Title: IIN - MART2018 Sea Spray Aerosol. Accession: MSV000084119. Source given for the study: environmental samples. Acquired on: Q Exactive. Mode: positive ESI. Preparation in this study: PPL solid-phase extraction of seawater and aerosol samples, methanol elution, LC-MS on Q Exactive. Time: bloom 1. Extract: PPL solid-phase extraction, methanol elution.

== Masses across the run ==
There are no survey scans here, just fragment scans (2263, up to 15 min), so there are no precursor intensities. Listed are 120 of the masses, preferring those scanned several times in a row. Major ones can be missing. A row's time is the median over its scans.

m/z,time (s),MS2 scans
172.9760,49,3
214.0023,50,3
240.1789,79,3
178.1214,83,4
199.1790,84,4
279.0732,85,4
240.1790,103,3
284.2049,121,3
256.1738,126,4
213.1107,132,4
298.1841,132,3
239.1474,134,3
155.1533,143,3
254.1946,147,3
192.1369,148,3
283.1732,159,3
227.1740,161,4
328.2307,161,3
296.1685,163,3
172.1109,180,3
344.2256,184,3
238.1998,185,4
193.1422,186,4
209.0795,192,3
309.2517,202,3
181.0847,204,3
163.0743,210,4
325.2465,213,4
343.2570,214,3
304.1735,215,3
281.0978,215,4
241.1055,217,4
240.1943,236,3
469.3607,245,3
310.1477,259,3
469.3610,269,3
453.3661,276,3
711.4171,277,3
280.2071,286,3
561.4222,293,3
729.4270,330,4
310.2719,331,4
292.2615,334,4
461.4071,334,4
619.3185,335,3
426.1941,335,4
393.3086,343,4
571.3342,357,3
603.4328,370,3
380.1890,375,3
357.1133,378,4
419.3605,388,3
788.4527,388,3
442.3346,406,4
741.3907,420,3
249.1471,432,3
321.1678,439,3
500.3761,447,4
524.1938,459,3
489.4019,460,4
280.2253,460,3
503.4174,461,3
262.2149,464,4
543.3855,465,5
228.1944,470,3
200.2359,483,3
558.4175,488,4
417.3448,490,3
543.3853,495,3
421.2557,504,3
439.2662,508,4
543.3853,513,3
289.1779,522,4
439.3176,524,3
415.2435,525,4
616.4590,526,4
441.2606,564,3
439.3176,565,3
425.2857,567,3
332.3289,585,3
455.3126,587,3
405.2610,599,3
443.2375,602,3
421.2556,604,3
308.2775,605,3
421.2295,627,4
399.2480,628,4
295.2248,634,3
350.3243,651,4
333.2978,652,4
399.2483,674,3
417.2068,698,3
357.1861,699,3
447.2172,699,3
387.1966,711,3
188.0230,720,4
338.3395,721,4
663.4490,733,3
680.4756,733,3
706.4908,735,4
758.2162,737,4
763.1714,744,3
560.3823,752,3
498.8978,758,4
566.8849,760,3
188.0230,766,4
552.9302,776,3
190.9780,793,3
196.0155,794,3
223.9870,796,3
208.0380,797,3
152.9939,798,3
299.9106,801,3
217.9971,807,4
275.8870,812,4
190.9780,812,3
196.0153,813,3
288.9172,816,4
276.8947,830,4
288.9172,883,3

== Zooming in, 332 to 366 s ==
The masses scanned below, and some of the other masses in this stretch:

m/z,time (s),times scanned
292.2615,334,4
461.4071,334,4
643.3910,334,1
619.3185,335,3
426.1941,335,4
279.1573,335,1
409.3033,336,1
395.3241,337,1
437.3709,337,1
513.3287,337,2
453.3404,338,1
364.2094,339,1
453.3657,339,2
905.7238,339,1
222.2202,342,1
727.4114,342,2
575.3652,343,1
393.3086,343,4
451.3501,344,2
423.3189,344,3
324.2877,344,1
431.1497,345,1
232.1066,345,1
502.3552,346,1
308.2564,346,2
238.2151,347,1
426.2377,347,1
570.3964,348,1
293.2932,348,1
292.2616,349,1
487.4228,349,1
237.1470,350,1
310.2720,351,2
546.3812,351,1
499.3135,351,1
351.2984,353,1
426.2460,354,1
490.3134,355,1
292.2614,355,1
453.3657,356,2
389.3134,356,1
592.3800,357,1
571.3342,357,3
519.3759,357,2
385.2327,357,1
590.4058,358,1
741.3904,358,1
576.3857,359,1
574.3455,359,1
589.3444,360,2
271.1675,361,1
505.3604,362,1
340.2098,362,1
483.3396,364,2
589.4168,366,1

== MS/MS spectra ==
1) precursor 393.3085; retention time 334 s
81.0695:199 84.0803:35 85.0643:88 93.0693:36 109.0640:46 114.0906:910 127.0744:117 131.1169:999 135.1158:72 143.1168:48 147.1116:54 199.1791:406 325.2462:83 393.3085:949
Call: Likely formula C23H40N2O3 ([M+H]+, ion C23H41N2O3+).
Peaks:
81.0695 C6H9+
85.0643 C5H9O+
109.0640 C7H9O+
114.0906 C6H12NO+
127.0744 C7H11O2+
131.1169 C6H15N2O+
135.1158 C10H15+
143.1168 C7H15N2O+
147.1116 C6H15N2O2+
199.1791 C11H23N2O+
325.2462 C18H33N2O3+ loss of C5H8
393.3085 C23H41N2O3+ (precursor)

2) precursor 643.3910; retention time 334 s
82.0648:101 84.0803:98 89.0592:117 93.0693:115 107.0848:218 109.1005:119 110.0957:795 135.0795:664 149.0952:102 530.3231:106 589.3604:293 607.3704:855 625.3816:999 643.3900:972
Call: Likely formula C36H54N2O8 ([M+H]+, ion C36H55N2O8+).
Peaks:
82.0648 C5H8N+
84.0803 C5H10N+
93.0693 C7H9+
107.0848 C8H11+
109.1005 C8H13+
110.0957 C7H12N+
135.0795 C9H11O+
149.0952 C10H13O+
530.3231 C34H44NO4+
589.3604 C36H49N2O5+ loss of 3 H2O
607.3704 C36H51N2O6+ loss of 2 H2O
625.3816 C36H53N2O7+ loss of H2O
643.3900 C36H55N2O8+ (precursor)

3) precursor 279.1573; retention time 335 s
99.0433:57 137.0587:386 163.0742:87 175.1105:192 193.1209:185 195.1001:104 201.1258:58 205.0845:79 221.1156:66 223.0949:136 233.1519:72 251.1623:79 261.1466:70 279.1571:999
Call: Ion formula C16H23O4+; adduct and structure open.
Peaks:
99.0433 C5H7O2+
137.0587 C8H9O2+
163.0742 C10H11O2+
175.1105 C12H15O+
193.1209 C12H17O2+ loss of C4H6O2
195.1001 C11H15O3+ loss of C5H8O
201.1258 C14H17O+ loss of C2H6O3
205.0845 C12H13O3+ loss of C4H10O
221.1156 C13H17O3+ loss of C3H6O
223.0949 C12H15O4+ loss of C4H8
233.1519 C15H21O2+ loss of CH2O2
251.1623 C15H23O3+ loss of CO
261.1466 C16H21O3+ loss of H2O
279.1571 C16H23O4+ (precursor)

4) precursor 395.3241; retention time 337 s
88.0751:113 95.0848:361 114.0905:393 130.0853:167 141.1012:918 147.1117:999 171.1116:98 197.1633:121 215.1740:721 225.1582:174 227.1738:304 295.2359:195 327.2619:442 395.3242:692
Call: Ion formula C23H43N2O3+; adduct and structure open.
Peaks:
88.0751 C4H10NO+
95.0848 C7H11+
114.0905 C6H12NO+
130.0853 C6H12NO2+
141.1012 C7H13N2O+
147.1117 C6H15N2O2+
171.1116 C8H15N2O2+
197.1633 C11H21N2O+
215.1740 C11H23N2O2+
225.1582 C12H21N2O2+
227.1738 C12H23N2O2+
295.2359 C17H31N2O2+
327.2619 C18H35N2O3+ loss of C5H8
395.3242 C23H43N2O3+ (precursor)

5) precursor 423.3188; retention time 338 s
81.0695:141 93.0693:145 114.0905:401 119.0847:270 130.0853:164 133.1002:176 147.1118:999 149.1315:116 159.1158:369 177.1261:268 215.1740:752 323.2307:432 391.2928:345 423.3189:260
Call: Likely formula C24H42N2O4 ([M+H]+, ion C24H43N2O4+).
Peaks:
81.0695 C6H9+
93.0693 C7H9+
114.0905 C6H12NO+
119.0847 C9H11+
130.0853 C6H12NO2+
133.1002 C10H13+
147.1118 C6H15N2O2+
149.1315 C11H17+
159.1158 C12H15+
177.1261 C12H17O+
215.1740 C11H23N2O2+
323.2307 C18H31N2O3+
391.2928 C23H39N2O3+ loss of CH4O
423.3189 C24H43N2O4+ (precursor)

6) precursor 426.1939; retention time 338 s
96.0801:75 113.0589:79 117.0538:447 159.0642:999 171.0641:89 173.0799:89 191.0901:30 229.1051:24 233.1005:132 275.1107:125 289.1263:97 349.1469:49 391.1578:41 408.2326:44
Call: Likely formula C17H28O11 ([M+NH4]+, ion C17H32NO11+).
Peaks:
113.0589 C6H9O2+
117.0538 C5H9O3+
159.0642 C7H11O4+
171.0641 C8H11O4+
173.0799 C8H13O4+
233.1005 C10H17O6+
275.1107 C12H19O7+
289.1263 C13H21O7+
349.1469 C15H25O9+ loss of C2H7NO2
391.1578 C17H27O10+ loss of H2O + NH3

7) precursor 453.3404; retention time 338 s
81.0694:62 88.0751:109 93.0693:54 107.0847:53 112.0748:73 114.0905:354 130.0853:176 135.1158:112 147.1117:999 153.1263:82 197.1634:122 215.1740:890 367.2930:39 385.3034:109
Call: Tentative composition C24H45N4O4+. This spectrum alone may not be enough to confirm it.
Peaks:
81.0694 C6H9+
88.0751 C4H10NO+
93.0693 C7H9+
107.0847 C8H11+
112.0748 C6H10NO+
114.0905 C6H12NO+
130.0853 C6H12NO2+
135.1158 C10H15+
147.1117 C6H15N2O2+
153.1263 C10H17O+
197.1634 C11H21N2O+
215.1740 C11H23N2O2+
385.3034 C21H41N2O4+ loss of C3H4N2
Possible structures for C24H44N4O4 [M+H]+ (probability):
0.28 O=C1CCCCCNC(=O)CCCCCNC(=O)CCCCCNC(=O)CCCCCN1
0.03 CC1CCCC(=O)NCCCCCC(=O)NCCCCCC(=O)NCCCCCC(=O)N1 (in silico)
0.69 other

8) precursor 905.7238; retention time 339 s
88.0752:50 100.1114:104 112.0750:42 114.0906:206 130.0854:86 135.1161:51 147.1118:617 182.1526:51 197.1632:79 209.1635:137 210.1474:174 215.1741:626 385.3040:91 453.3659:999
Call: Possibly a dimer of the ion at 453.3659. By mass alone: 147.1118 C6H15N2O2+, 135.1161 C10H15+, 130.0854 C6H12NO2+, 114.0906 C6H12NO+, 100.1114 C6H14N+, 88.0752 C4H10NO+. No confident formula. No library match.

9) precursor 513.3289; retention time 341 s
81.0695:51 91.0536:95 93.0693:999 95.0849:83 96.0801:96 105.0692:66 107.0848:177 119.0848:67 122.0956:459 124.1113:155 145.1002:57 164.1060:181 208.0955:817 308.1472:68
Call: Tentative composition C30H45N2O5+.
Peaks:
81.0695 C6H9+
91.0536 C7H7+
93.0693 C7H9+
95.0849 C7H11+
96.0801 C6H10N+
105.0692 C8H9+
107.0848 C8H11+
119.0848 C9H11+
122.0956 C8H12N+
124.1113 C8H14N+
145.1002 C11H13+
164.1060 C10H14NO+
208.0955 C11H14NO3+
308.1472 C16H22NO5+

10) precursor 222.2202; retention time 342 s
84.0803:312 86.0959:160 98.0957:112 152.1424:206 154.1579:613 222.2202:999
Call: Ion formula C15H28N+; adduct and structure open.
Peaks:
84.0803 C5H10N+
86.0959 C5H12N+
98.0957 C6H12N+
152.1424 C10H18N+ loss of C5H10
154.1579 C10H20N+ loss of C5H8
222.2202 C15H28N+ (precursor)
Possible structures (probability):
0.13 CC(C)=CC[N+]1(CC=C(C)C)CCCCC1 as [M]+ (in silico)
0.07 3-methyl-N,N-bis(3-methylbut-2-enyl)but-2-en-1-amine, CC(C)=CCN(CC=C(C)C)CC=C(C)C as [M+H]+
0.80 other

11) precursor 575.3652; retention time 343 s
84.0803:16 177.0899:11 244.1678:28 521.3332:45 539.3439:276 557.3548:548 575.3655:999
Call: Likely formula C32H50N2O7 ([M+H]+, ion C32H51N2O7+).
Peaks:
244.1678 C16H22NO+
521.3332 C32H45N2O4+ loss of 3 H2O
539.3439 C32H47N2O5+ loss of 2 H2O
557.3548 C32H49N2O6+ loss of H2O
575.3655 C32H51N2O7+ (precursor)

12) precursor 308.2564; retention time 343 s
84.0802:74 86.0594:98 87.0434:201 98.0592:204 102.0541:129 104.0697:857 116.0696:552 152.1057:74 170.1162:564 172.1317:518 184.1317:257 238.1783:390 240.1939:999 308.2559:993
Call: Ion formula C19H34NO2+; adduct and structure open.
Peaks:
84.0802 C5H10N+
86.0594 C4H8NO+
87.0434 C4H7O2+
98.0592 C5H8NO+
102.0541 C4H8NO2+
104.0697 C4H10NO2+
116.0696 C5H10NO2+
152.1057 C9H14NO+
170.1162 C9H16NO2+
172.1317 C9H18NO2+
184.1317 C10H18NO2+
238.1783 C14H24NO2+ loss of C5H10
240.1939 C14H26NO2+ loss of C5H8
308.2559 C19H34NO2+ (precursor)

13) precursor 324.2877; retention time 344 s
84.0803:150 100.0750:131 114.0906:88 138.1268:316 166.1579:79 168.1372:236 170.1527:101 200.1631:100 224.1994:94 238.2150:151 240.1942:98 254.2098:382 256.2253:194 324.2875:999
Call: Tentative composition C20H38NO2+.
Peaks:
84.0803 C5H10N+
100.0750 C5H10NO+
114.0906 C6H12NO+
138.1268 C9H16N+
166.1579 C11H20N+
168.1372 C10H18NO+
170.1527 C10H20NO+
200.1631 C11H22NO2+
224.1994 C14H26NO+
238.2150 C15H28NO+ loss of C5H10O
240.1942 C14H26NO2+ loss of C6H12
254.2098 C15H28NO2+ loss of C5H10
256.2253 C15H30NO2+ loss of C5H8
324.2875 C20H38NO2+ (precursor)

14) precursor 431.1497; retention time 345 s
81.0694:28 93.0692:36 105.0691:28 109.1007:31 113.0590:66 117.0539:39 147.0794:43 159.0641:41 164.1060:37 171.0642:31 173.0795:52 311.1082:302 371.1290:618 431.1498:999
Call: Likely formula C17H28O11 ([M+Na]+, ion C17H28NaO11+). This scan alone may not settle the call.
Peaks:
81.0694 C6H9+
93.0692 C7H9+
105.0691 C8H9+
109.1007 C8H13+
113.0590 C6H9O2+
117.0539 C5H9O3+
147.0794 C10H11O+
159.0641 C7H11O4+
171.0642 C8H11O4+
173.0795 C8H13O4+
311.1082 C13H20NaO7+
371.1290 C15H24NaO9+ loss of C2H4O2
431.1498 C17H28NaO11+ (precursor)
Possible structures for C17H28O11 [M+Na]+ (probability):
0.18 CC(=O)OCC(COCC(CO)OCC(COC(C)=O)OC(C)=O)OC(C)=O
0.12 CC(=O)OCC(COCC(O)COCC(COC(C)=O)OC(C)=O)OC(C)=O (in silico)
0.09 CC(=O)OCC(COCC(CO)OC(C)=O)OCC(COC(C)=O)OC(C)=O
0.61 other

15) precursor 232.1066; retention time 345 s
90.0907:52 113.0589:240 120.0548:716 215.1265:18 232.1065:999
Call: Formula only (level 4): C12H13N3O2, [M+H]+.
Peaks:
113.0589 C6H9O2+
120.0548 C6H6N3+
232.1065 C12H14N3O2+ (precursor)

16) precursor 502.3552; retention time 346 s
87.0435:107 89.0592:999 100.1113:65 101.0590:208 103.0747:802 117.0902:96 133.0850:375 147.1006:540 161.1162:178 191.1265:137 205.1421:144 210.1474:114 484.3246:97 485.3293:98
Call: Likely formula C23H48O10 ([M+NH4]+, ion C23H52NO10+). Class: Organooxygen compounds.
Peaks:
87.0435 C4H7O2+
89.0592 C4H9O2+
101.0590 C5H9O2+
103.0747 C5H11O2+
117.0902 C6H13O2+
133.0850 C6H13O3+
147.1006 C7H15O3+
161.1162 C8H17O3+
191.1265 C9H19O4+
205.1421 C10H21O4+
210.1474 C12H20NO2+
485.3293 C23H49O10+ loss of NH3
Possible structures for C23H48O10 [M+NH4]+ (probability):
0.20 CCCCOCCOCCOCCOCCOCCOCCOCCOCCOCCOC
0.80 other

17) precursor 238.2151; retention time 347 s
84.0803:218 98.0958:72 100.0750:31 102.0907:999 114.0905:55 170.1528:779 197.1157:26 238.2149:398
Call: Ion formula C15H28NO+; adduct and structure open.
Peaks:
84.0803 C5H10N+
98.0958 C6H12N+
102.0907 C5H12NO+
114.0905 C6H12NO+
170.1528 C10H20NO+ loss of C5H8
238.2149 C15H28NO+ (precursor)

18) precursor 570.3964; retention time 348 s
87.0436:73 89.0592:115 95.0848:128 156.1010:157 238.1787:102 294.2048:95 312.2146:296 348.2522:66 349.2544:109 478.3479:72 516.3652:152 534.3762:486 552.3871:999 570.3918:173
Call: Likely formula C31H55NO8 ([M+H]+, ion C31H56NO8+).
Peaks:
87.0436 C4H7O2+
95.0848 C7H11+
156.1010 C8H14NO2+
238.1787 C14H24NO2+
294.2048 C17H28NO3+
312.2146 C17H30NO4+
516.3652 C31H50NO5+ loss of 3 H2O
534.3762 C31H52NO6+ loss of 2 H2O
552.3871 C31H54NO7+ loss of H2O
570.3918 C31H56NO8+ (precursor)

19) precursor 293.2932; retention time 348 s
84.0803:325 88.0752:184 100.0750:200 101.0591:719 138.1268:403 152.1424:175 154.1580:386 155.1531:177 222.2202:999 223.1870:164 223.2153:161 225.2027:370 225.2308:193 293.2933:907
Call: Precursor loses C5H8 to 225.2308. By mass alone: 155.1531 C9H19N2+, 154.1580 C10H20N+, 152.1424 C10H18N+, 138.1268 C9H16N+, 88.0752 C4H10NO+, 84.0803 C5H10N+. Possible markers: 84.0803 (lysine or pipecolate immonium). No confident formula. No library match.

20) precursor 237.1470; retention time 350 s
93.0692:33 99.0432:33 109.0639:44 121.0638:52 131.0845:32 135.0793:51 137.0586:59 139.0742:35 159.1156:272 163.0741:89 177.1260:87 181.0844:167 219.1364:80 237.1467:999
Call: Ion formula C14H21O3+; adduct and structure open.
Peaks:
93.0692 C7H9+
99.0432 C5H7O2+
109.0639 C7H9O+
121.0638 C8H9O+
131.0845 C10H11+
135.0793 C9H11O+
137.0586 C8H9O2+
139.0742 C8H11O2+ loss of C6H10O
159.1156 C12H15+ loss of C2H6O3
163.0741 C10H11O2+ loss of C4H10O
177.1260 C12H17O+ loss of C2H4O2
181.0844 C10H13O3+ loss of C4H8
219.1364 C14H19O2+ loss of H2O
237.1467 C14H21O3+ (precursor)

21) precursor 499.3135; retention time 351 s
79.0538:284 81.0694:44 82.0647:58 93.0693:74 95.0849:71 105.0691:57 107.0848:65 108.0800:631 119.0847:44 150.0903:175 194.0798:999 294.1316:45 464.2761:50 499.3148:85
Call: Tentative composition C29H43N2O5+.
Peaks:
79.0538 C6H7+
81.0694 C6H9+
82.0647 C5H8N+
93.0693 C7H9+
95.0849 C7H11+
105.0691 C8H9+
107.0848 C8H11+
108.0800 C7H10N+
119.0847 C9H11+
150.0903 C9H12NO+
194.0798 C10H12NO3+
294.1316 C15H20NO5+
464.2761 C29H38NO4+ loss of H2O + NH3
499.3148 C29H43N2O5+ (precursor)

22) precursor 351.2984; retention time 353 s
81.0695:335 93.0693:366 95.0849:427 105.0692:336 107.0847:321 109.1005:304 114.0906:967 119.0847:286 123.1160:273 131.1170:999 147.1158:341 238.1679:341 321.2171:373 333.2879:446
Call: Tentative composition C21H39N2O2+. This ion alone may not settle the call.
Peaks:
81.0695 C6H9+
93.0693 C7H9+
95.0849 C7H11+
105.0692 C8H9+
107.0847 C8H11+
109.1005 C8H13+
114.0906 C6H12NO+
119.0847 C9H11+
123.1160 C9H15+
131.1170 C6H15N2O+
147.1158 C11H15+
333.2879 C21H37N2O+ loss of H2O

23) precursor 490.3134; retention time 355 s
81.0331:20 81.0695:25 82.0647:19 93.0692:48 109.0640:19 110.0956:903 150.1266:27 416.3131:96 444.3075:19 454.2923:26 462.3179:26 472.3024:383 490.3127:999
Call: Ion formula C28H44NO6+; adduct and structure open.
Peaks:
93.0692 C7H9+
110.0956 C7H12N+
416.3131 C26H42NO3+ loss of C2H2O3
472.3024 C28H42NO5+ loss of H2O
490.3127 C28H44NO6+ (precursor)

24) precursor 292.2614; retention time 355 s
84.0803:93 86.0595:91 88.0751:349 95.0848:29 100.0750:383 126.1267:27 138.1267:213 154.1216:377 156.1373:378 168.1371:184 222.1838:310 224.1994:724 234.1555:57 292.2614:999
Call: Ion formula C19H34NO+; adduct and structure open.
Peaks:
84.0803 C5H10N+
86.0595 C4H8NO+
88.0751 C4H10NO+
100.0750 C5H10NO+
138.1267 C9H16N+
154.1216 C9H16NO+
156.1373 C9H18NO+
168.1371 C10H18NO+
222.1838 C14H24NO+ loss of C5H10
224.1994 C14H26NO+ loss of C5H8
292.2614 C19H34NO+ (precursor)

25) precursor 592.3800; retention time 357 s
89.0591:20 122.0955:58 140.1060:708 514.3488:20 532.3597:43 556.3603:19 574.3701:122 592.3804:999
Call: Ion formula C33H54NO8+; adduct and structure open.
Peaks:
122.0955 C8H12N+
140.1060 C8H14NO+
532.3597 C31H50NO6+ loss of C2H4O2
574.3701 C33H52NO7+ loss of H2O
592.3804 C33H54NO8+ (precursor)

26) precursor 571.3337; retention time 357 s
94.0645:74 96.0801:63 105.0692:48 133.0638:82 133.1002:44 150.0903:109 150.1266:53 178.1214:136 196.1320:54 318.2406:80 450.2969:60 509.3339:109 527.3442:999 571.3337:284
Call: Likely formula C32H46N2O7 ([M+H]+, ion C32H47N2O7+).
Peaks:
94.0645 C6H8N+
96.0801 C6H10N+
105.0692 C8H9+
133.0638 C9H9O+
133.1002 C10H13+
150.0903 C9H12NO+
150.1266 C10H16N+
178.1214 C11H16NO+
196.1320 C11H18NO2+
318.2406 C20H32NO2+
450.2969 C29H40NO3+
509.3339 C31H45N2O4+ loss of CH2O3
527.3442 C31H47N2O5+ loss of CO2
571.3337 C32H47N2O7+ (precursor)

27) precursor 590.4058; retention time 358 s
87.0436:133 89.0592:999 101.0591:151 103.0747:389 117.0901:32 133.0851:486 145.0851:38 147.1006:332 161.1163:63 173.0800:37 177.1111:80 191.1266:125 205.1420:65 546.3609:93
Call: Likely formula C27H56O12 ([M+NH4]+, ion C27H60NO12+). Class: Organooxygen compounds.
Peaks:
87.0436 C4H7O2+
89.0592 C4H9O2+
101.0591 C5H9O2+
103.0747 C5H11O2+
133.0851 C6H13O3+
147.1006 C7H15O3+
161.1163 C8H17O3+
177.1111 C8H17O4+
191.1266 C9H19O4+
205.1420 C10H21O4+

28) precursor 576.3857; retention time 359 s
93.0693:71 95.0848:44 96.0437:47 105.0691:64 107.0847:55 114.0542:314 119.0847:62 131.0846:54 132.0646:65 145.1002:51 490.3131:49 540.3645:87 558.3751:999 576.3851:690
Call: Ion formula C33H54NO7+; adduct and structure open.
Peaks:
93.0693 C7H9+
95.0848 C7H11+
96.0437 C5H6NO+
105.0691 C8H9+
107.0847 C8H11+
114.0542 C5H8NO2+
119.0847 C9H11+
131.0846 C10H11+
132.0646 C5H10NO3+
145.1002 C11H13+
490.3131 C28H44NO6+ loss of C5H10O
540.3645 C33H50NO5+ loss of 2 H2O
558.3751 C33H52NO6+ loss of H2O
576.3851 C33H54NO7+ (precursor)

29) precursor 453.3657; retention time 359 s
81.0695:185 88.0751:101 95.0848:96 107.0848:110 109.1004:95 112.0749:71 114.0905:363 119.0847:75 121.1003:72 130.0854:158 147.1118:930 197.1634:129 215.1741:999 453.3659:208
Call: Likely formula C26H48N2O4 ([M+H]+, ion C26H49N2O4+).
Peaks:
81.0695 C6H9+
88.0751 C4H10NO+
95.0848 C7H11+
107.0848 C8H11+
109.1004 C8H13+
112.0749 C6H10NO+
114.0905 C6H12NO+
119.0847 C9H11+
121.1003 C9H13+
130.0854 C6H12NO2+
147.1118 C6H15N2O2+
197.1634 C11H21N2O+
215.1741 C11H23N2O2+
453.3659 C26H49N2O4+ (precursor)

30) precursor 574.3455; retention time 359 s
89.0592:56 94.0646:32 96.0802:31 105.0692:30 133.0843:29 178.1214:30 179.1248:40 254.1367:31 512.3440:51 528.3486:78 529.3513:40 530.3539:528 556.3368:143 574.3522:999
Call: By mass alone: 105.0692 C8H9+, 96.0802 C6H10N+, 94.0646 C6H8N+, 89.0592 C4H9O2+. Ranked ion formulas (unconfirmed): C31H48N3O7+, score 0.12. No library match.

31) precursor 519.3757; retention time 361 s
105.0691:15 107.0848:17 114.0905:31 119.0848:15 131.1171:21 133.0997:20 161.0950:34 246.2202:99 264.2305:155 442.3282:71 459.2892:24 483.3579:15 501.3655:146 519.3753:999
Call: Ion formula C30H51N2O5+; adduct and structure open.
Peaks:
105.0691 C8H9+
107.0848 C8H11+
114.0905 C6H12NO+
119.0848 C9H11+
131.1171 C6H15N2O+
133.0997 C10H13+
161.0950 C11H13O+
246.2202 C17H28N+
264.2305 C17H30NO+
442.3282 C28H44NO3+ loss of C2H7NO2
501.3655 C30H49N2O4+ loss of H2O
519.3753 C30H51N2O5+ (precursor)

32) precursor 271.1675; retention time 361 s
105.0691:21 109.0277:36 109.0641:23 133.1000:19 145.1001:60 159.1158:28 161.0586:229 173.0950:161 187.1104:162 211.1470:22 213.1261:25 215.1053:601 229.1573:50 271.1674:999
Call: Ion formula C18H23O2+; adduct and structure open.
Peaks:
109.0277 C6H5O2+
145.1001 C11H13+
159.1158 C12H15+
161.0586 C10H9O2+
173.0950 C12H13O+ loss of C6H10O
187.1104 C13H15O+ loss of C5H8O
213.1261 C15H17O+ loss of C3H6O
215.1053 C14H15O2+ loss of C4H8
229.1573 C16H21O+ loss of C2H2O
271.1674 C18H23O2+ (precursor)

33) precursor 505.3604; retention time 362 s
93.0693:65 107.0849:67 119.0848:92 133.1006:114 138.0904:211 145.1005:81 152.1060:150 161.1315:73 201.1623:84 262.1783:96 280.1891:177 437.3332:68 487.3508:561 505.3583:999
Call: Ion formula C29H49N2O5+; adduct and structure open.
Peaks:
93.0693 C7H9+
107.0849 C8H11+
119.0848 C9H11+
133.1006 C10H13+
138.0904 C8H12NO+
145.1005 C11H13+
152.1060 C9H14NO+
161.1315 C12H17+
201.1623 C15H21+
262.1783 C16H24NO2+
280.1891 C16H26NO3+
487.3508 C29H47N2O4+ loss of H2O
505.3583 C29H49N2O5+ (precursor)

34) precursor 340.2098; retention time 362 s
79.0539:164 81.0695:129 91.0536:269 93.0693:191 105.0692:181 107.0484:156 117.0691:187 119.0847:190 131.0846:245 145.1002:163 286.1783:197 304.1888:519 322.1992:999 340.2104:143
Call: Ion formula C18H30NO5+; adduct and structure open.
Peaks:
79.0539 C6H7+
81.0695 C6H9+
91.0536 C7H7+
93.0693 C7H9+
105.0692 C8H9+
107.0484 C7H7O+
117.0691 C9H9+
119.0847 C9H11+
131.0846 C10H11+
145.1002 C11H13+
286.1783 C18H24NO2+ loss of 3 H2O
304.1888 C18H26NO3+ loss of 2 H2O
322.1992 C18H28NO4+ loss of H2O
340.2104 C18H30NO5+ (precursor)

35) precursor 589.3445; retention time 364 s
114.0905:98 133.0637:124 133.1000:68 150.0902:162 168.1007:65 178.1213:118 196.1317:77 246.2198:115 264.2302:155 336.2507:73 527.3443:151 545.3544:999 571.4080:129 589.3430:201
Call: Tentative composition C32H49N2O8+.
Peaks:
114.0905 C6H12NO+
133.0637 C9H9O+
133.1000 C10H13+
150.0902 C9H12NO+
168.1007 C9H14NO2+
178.1213 C11H16NO+
196.1317 C11H18NO2+
246.2198 C17H28N+
264.2302 C17H30NO+
336.2507 C20H34NO3+
527.3443 C31H47N2O5+ loss of CH2O3
545.3544 C31H49N2O6+ loss of CO2
589.3430 C32H49N2O8+ (precursor)

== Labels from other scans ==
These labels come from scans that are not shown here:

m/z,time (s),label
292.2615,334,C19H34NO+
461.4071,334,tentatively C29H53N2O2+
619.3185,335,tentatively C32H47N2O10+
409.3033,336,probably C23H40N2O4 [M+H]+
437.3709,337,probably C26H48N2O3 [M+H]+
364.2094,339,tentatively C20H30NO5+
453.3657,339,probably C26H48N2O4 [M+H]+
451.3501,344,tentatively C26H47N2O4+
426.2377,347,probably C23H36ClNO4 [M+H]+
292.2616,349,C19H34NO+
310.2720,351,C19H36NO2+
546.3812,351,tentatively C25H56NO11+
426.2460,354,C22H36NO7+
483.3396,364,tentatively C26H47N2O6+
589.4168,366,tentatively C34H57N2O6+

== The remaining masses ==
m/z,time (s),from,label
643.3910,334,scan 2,probably C36H54N2O8 [M+H]+
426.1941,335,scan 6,probably C17H28O11 [M+NH4]+
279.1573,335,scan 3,C16H23O4+
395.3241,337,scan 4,C23H43N2O3+
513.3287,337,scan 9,tentatively C30H45N2O5+
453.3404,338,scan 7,tentatively C24H45N4O4+
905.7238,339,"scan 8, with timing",probably [2M+H]+ of the molecule that gives 453.3657 (C26H48N2O4)
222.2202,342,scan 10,C15H28N+
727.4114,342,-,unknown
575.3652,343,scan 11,probably C32H50N2O7 [M+H]+
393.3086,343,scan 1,probably C23H40N2O3 [M+H]+
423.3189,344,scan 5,probably C24H42N2O4 [M+H]+
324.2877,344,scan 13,tentatively C20H38NO2+
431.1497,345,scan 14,probably C17H28O11 [M+Na]+
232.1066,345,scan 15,probably C12H13N3O2 [M+H]+
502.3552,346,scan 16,probably C23H48O10 [M+NH4]+
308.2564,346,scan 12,C19H34NO2+
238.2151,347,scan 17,C15H28NO+
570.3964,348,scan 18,probably C31H55NO8 [M+H]+
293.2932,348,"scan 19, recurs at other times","unknown (perhaps background, or a peak's tail)"
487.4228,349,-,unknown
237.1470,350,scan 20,C14H21O3+
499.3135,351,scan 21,tentatively C29H43N2O5+
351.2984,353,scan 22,tentatively C21H39N2O2+
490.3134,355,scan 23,C28H44NO6+
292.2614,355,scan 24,C19H34NO+
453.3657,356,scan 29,probably C26H48N2O4 [M+H]+
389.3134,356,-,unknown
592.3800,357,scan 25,C33H54NO8+
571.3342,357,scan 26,probably C32H46N2O7 [M+H]+
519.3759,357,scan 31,C30H51N2O5+
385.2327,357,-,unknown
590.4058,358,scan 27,probably C27H56O12 [M+NH4]+
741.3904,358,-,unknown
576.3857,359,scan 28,C33H54NO7+
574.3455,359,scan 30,unknown
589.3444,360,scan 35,tentatively C32H49N2O8+
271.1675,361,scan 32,C18H23O2+
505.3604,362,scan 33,C29H49N2O5+
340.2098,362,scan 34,C18H30NO5+

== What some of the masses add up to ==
- At 339 s, 2 masses probably come from one molecule, C26H48N2O4: 453.3657 [M+H]+ and 905.7238 [2M+H]+.